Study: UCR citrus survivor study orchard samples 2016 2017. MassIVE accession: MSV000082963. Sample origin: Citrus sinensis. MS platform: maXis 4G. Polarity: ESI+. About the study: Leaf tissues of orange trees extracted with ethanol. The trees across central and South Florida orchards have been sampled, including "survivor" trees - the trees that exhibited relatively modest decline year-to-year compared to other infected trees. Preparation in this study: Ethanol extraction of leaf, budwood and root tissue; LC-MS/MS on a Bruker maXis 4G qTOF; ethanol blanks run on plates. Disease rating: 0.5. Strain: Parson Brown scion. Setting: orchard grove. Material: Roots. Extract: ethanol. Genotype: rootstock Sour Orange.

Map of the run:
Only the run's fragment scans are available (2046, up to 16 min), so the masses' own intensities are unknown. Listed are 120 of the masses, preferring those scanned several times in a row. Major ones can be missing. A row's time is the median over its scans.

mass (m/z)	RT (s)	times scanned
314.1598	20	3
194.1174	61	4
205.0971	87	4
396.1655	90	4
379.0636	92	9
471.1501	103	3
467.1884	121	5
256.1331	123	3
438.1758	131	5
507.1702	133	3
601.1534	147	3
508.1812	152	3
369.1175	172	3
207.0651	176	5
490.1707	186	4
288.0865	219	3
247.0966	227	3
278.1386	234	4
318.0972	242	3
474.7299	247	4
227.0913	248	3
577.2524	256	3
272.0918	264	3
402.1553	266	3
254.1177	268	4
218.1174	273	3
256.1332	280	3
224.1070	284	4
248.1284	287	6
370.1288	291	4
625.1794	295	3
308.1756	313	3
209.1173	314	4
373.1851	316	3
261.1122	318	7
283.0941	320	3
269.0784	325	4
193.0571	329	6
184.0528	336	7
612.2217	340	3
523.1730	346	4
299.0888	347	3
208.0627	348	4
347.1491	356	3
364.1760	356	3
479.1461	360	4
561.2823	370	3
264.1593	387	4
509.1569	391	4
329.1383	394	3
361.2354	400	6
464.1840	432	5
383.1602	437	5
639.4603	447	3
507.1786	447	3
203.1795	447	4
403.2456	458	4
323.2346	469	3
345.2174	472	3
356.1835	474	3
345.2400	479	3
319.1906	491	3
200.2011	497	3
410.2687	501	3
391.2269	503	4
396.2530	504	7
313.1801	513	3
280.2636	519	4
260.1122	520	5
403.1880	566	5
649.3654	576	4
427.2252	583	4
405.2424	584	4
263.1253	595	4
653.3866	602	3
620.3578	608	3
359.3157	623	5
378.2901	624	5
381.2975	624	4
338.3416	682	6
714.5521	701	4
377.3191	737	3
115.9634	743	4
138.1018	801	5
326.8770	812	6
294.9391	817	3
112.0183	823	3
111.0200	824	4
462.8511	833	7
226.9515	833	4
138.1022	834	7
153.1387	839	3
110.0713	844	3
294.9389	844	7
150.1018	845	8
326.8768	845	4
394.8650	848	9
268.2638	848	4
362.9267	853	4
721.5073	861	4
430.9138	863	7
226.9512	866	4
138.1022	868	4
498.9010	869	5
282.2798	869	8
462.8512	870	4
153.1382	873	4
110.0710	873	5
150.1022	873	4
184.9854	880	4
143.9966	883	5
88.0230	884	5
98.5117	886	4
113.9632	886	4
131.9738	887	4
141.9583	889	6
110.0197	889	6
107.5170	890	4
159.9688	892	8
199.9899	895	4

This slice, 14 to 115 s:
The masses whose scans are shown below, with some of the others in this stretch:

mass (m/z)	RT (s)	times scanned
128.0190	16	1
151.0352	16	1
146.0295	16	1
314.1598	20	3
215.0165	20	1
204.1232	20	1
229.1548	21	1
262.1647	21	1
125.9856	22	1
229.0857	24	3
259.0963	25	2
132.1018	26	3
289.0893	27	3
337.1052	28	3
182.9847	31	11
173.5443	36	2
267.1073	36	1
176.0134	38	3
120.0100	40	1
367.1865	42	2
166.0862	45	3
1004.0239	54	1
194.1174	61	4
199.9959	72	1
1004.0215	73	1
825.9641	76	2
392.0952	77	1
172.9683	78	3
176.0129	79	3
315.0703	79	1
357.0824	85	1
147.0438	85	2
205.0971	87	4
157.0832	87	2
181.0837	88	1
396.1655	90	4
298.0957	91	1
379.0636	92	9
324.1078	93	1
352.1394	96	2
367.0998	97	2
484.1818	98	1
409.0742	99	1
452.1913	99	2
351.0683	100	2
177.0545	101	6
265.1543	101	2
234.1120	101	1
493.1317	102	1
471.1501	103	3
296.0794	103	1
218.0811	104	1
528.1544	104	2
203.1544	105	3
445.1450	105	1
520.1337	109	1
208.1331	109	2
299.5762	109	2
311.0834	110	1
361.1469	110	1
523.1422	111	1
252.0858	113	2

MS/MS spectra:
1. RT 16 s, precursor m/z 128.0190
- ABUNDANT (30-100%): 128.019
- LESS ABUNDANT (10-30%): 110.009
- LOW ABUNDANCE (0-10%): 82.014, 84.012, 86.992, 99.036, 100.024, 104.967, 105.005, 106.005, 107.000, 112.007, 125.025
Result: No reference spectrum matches. No confident formula. Precursor loses H2O to 110.009, CO to 100.024, CH2O2 to 82.014.

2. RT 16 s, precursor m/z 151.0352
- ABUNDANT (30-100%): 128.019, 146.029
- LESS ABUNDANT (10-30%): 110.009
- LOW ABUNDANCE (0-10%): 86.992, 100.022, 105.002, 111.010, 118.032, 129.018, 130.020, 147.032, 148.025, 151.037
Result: Probably not a sample metabolite as such: magnesium adduct ion, MgC5H7N2O2+. (p = 0.56)

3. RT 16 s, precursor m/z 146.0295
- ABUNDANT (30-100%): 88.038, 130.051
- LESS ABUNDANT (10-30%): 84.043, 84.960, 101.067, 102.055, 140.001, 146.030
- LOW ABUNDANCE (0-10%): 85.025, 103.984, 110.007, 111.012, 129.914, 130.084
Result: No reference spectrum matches. No confident formula. Low-mass fragments fit 88.038 C3H6NO2+.

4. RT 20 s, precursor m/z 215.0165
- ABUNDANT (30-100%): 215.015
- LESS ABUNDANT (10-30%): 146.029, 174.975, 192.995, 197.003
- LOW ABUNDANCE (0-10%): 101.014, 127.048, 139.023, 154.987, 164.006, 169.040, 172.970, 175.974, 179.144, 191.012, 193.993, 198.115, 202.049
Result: Ion formula C6H8NaO7+; adduct and structure open. This ion alone may not settle the call.

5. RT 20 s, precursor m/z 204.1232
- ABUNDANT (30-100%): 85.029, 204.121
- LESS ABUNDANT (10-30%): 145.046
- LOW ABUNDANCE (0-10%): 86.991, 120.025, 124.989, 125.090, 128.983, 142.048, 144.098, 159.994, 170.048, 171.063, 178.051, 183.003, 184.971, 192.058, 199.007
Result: Ion formula C9H18NO4+; adduct and structure open.

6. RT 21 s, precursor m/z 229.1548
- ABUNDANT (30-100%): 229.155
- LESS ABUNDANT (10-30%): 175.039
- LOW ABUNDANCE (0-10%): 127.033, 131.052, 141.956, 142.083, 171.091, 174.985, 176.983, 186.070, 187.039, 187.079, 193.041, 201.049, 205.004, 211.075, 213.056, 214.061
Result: Tentative composition C11H21N2O3+. This scan alone may not settle the call.

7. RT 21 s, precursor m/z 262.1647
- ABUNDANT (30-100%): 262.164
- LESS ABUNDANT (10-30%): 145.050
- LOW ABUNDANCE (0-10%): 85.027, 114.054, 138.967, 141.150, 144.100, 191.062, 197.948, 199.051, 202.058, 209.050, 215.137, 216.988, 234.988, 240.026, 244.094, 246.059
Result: Tentative composition C12H24NO5+. This spectrum alone may not be enough to confirm it.

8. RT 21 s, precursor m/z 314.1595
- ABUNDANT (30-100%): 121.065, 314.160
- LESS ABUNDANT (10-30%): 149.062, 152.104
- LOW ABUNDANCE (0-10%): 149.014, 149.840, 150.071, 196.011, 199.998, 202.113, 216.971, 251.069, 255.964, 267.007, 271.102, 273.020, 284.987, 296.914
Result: Ion formula C15H24NO6+; adduct and structure open. This scan alone may not settle the call. (p = 0.95).
Peak formulas, by exact mass: 314.160 = precursor; 121.065 = C8H9O+ (C7H15NO5 lost)

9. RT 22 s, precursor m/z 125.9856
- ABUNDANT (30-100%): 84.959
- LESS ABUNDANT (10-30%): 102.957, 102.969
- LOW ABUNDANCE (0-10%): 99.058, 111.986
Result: Probably not a sample metabolite as such: calcium adduct ion, CaC3H4NO2+. This scan alone may not settle the call. (p = 0.83)

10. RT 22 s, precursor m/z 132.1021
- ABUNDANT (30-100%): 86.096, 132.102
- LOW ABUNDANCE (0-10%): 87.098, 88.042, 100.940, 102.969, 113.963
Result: [M+H]+ of C6H13NO2; a weak lead is Leucine, CC(C)CC(N)C(=O)O or something close to it. (p = 0.61). Likely class: Carboxylic acids and derivatives.
Peak formulas, by exact mass: 132.102 = precursor; 86.096 = C5H12N+ (CH2O2 lost)

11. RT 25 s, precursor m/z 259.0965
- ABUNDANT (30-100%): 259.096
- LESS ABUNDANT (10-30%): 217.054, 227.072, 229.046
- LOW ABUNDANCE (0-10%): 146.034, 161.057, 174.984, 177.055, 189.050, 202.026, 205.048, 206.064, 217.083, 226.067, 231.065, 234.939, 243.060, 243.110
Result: Tentative composition C15H15O4+.

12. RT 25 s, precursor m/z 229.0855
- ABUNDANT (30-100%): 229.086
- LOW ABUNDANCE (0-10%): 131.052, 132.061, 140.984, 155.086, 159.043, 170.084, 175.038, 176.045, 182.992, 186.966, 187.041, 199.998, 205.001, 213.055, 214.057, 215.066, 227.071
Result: Ion formula C14H13O3+; adduct and structure open.

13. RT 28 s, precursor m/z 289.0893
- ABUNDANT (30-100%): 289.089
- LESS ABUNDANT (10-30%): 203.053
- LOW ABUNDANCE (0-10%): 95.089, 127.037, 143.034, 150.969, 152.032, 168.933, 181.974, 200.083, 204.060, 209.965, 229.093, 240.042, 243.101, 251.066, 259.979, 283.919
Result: Ion formula C12H17O8+; adduct and structure open. This scan alone may not settle the call.

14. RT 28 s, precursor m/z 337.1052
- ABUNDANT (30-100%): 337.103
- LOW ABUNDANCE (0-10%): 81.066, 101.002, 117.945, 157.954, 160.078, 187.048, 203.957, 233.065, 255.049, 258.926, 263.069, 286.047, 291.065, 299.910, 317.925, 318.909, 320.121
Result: Tentative composition C18H18NaO5+. This ion alone may not settle the call.

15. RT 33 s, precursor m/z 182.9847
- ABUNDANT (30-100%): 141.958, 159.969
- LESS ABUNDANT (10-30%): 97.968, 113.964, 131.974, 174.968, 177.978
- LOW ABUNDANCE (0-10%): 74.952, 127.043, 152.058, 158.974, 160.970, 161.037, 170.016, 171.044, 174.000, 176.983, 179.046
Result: Reads as inorganic or metal-containing ion. (p = 0.80)

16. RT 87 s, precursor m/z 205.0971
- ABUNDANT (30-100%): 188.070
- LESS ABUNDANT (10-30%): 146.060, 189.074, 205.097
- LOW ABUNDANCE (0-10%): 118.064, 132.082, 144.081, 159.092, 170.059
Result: Neutral formula C11H12N2O2 ([M+H]+); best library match Tryptophan, SMILES c1(CC(N)C(=O)O)c[nH]c2ccccc12. Alternative with the same formula: O=C(O)CNCc1c[nH]c2ccccc12.
Peak formulas, by exact mass: 205.097 = precursor; 188.070 = C11H10NO2+ (NH3 lost); 170.059 = C11H8NO+ (H2O + NH3 lost); 159.092 = C10H11N2+ (CH2O2 lost); 146.060 = C9H8NO+ (C2H5NO lost); 144.081 = C10H10N+ (CH3NO2 lost); 132.082 = C9H10N+ (C2H3NO2 lost); 118.064 = C8H8N+ (C3H5NO2 lost)

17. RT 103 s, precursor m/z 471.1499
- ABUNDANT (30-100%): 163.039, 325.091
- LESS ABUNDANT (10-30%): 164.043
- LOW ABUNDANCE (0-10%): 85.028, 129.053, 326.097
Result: Ion C21H27O12+, likely [M+H]+ of C21H26O12; structure open. (p = 0.98).
Structure candidates for C21H26O12 [M+H]+, most likely first: 0.43 CC1OC(OCC2OC(Oc3ccc4ccc(=O)oc4c3)C(O)C(O)C2O)C(O)C(O)C1O; 0.06 CC1OC(OC2C(Oc3ccc4ccc(=O)oc4c3)OC(CO)C(O)C2O)C(O)C(O)C1O; 0.51 none of these
Peak formulas, by exact mass: 325.091 = C15H17O8+ (C6H10O4 lost); 163.039 = C9H7O3+; 129.053 = C6H9O3+

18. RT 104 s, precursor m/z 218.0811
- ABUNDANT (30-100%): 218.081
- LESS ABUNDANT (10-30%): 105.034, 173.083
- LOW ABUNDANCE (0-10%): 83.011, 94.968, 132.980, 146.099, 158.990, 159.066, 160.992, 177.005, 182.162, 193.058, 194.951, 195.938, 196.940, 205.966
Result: Tentative composition C12H12NO3+. This scan alone may not settle the call.

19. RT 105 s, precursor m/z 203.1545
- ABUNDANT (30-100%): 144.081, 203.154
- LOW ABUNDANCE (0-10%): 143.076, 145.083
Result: Ion C13H19N2+, likely [M+H]+ of C13H18N2; structure open. This scan alone may not settle the call. (p = 0.85).
Structure candidates for C13H18N2 [M+H]+, most likely first: 0.04 N-[1-(1H-indol-3-yl)ethyl]propan-1-amine, CCCNC(C)c1c[nH]c2ccccc12; 0.04 N-Isopropyltryptamine, CC(C)NCCc1c[nH]c2ccccc12; 0.03 N-[1-(1H-indol-3-yl)ethyl]propan-2-amine, CC(C)NC(C)c1c[nH]c2ccccc12; 0.89 none of these
Peak formulas, by exact mass: 203.154 = precursor; 144.081 = C10H10N+ (C3H9N lost)

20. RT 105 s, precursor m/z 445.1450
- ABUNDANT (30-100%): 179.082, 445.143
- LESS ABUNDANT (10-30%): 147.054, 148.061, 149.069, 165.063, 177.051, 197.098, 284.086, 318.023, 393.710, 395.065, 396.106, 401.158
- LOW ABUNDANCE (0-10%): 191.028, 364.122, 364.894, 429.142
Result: Tentative composition C18H25N2O11+. This ion alone may not settle the call. (p = 0.59).
Peak formulas, by exact mass: 445.143 = precursor; 401.158 = C17H25N2O9+ (CO2 lost); 364.122 = C14H22NO10+ (C4H3NO lost); 191.028 = C5H7N2O6+; 179.082 = C9H11N2O2+; 177.051 = C5H9N2O5+; 148.061 = C5H10NO4+; 147.054 = C8H7N2O+

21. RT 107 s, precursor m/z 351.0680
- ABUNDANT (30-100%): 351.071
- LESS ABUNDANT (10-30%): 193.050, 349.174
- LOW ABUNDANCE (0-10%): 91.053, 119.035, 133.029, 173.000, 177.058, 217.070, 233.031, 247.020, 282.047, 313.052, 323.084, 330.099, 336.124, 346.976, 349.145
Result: Tentative composition C14H16NaO9+. This ion alone may not settle the call.

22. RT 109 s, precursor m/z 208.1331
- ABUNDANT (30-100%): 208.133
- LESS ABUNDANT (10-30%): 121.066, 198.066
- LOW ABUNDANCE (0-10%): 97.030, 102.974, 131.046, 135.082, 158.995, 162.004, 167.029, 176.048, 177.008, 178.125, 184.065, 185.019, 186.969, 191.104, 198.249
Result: Tentative composition C12H18NO2+.

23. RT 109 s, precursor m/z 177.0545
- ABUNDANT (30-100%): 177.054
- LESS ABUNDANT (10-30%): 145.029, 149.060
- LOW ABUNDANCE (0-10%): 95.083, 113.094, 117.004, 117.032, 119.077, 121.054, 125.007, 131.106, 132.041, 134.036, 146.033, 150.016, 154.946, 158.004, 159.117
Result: Ion C10H9O3+, likely [M+H]+ of C10H8O3; structure open. (p = 0.88).
Peak formulas, by exact mass: 177.054 = precursor; 149.060 = C9H9O2+ (CO lost); 145.029 = C9H5O2+ (CH4O lost); 117.032 = C8H5O+ (C2H4O2 lost)

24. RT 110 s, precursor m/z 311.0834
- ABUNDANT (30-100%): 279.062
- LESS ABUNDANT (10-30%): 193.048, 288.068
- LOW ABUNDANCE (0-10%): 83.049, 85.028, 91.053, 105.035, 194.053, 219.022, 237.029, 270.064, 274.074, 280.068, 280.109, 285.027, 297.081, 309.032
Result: Reads as metal adduct ion. (p = 0.61)

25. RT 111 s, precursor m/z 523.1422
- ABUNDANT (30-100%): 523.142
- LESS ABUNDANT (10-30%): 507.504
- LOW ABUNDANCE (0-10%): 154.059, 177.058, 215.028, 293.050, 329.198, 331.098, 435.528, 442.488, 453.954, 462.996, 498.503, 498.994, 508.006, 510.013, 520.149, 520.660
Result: Ion formula C22H28NaO13+; adduct and structure open. This scan alone may not settle the call.

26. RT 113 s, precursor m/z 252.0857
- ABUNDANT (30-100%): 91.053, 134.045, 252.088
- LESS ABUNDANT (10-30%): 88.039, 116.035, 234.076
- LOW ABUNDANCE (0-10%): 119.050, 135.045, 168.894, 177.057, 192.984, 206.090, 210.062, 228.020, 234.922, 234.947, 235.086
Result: Tentative: Phenylacetylaspartic acid (C12H13NO5, [M+H]+), O=C(O)CC(NC(=O)Cc1ccccc1)C(=O)O, or a close isomer. Class: Organic acids and derivatives / Carboxylic acids and derivatives.
Peak formulas, by exact mass: 252.088 = precursor; 234.076 = C12H12NO4+ (H2O lost); 134.045 = C4H8NO4+ (C8H6O lost); 116.035 = C4H6NO3+ (C8H8O2 lost); 91.053 = C7H7+ (C5H7NO5 lost); 88.039 = C3H6NO2+ (C9H8O3 lost)

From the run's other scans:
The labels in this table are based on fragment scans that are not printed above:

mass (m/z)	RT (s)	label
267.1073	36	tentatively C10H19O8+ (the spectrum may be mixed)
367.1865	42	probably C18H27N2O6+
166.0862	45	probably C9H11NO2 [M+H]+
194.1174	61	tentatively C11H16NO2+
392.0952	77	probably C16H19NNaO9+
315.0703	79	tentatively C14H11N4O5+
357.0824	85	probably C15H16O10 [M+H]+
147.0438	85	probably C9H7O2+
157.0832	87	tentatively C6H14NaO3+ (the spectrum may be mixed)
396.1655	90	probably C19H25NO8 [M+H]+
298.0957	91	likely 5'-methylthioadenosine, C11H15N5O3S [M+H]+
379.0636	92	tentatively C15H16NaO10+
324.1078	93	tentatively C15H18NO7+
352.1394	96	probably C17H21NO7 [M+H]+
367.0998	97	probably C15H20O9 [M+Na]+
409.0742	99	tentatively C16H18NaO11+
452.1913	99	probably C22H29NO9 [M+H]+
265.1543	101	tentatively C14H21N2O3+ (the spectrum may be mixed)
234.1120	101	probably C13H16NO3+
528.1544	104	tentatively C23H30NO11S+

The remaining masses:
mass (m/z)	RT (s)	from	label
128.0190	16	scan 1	unknown
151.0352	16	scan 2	probably a magnesium adduct ion
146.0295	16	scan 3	unknown
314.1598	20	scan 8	probably C15H24NO6+
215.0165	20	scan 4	probably C6H8NaO7+
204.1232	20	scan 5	probably C9H18NO4+
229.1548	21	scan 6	tentatively C11H21N2O3+
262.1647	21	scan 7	tentatively C12H24NO5+
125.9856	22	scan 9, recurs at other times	probably a calcium adduct ion (perhaps background, or a peak's tail)
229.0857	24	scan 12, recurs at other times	probably C14H13O3+ (perhaps background, or a peak's tail)
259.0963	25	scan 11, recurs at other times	tentatively C15H15O4+ (perhaps background, or a peak's tail)
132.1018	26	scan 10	tentatively Leucine or an isomer, C6H13NO2 [M+H]+
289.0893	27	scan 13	probably C12H17O8+
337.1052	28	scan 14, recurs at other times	tentatively C18H18NaO5+ (perhaps background, or a peak's tail)
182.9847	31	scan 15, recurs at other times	probably an inorganic or metal-containing ion (perhaps background, or a peak's tail)
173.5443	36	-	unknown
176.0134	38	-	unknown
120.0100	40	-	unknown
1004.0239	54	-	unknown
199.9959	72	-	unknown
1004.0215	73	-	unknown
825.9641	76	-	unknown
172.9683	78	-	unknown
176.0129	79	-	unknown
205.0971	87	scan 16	putatively Tryptophan or an isomer, C11H12N2O2 [M+H]+
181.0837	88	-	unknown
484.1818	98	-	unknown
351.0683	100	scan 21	tentatively C14H16NaO9+
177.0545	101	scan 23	probably C10H8O3 [M+H]+
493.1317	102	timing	probably [M+Na]+ of the molecule that gives 471.1501 (C21H26O12)
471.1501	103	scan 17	probably C21H26O12 [M+H]+
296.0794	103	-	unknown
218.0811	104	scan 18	tentatively C12H12NO3+
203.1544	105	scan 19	probably C13H18N2 [M+H]+
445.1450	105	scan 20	tentatively C18H25N2O11+
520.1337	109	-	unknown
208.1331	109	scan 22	tentatively C12H18NO2+
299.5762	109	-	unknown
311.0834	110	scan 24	probably a metal adduct ion
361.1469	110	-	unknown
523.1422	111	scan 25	probably C22H28NaO13+
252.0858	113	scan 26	tentatively Phenylacetylaspartic acid or an isomer, C12H13NO5 [M+H]+

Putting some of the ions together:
- At 103 s, 2 masses probably come from one molecule, C21H26O12: 471.1501 [M+H]+ and 493.1317 [M+Na]+.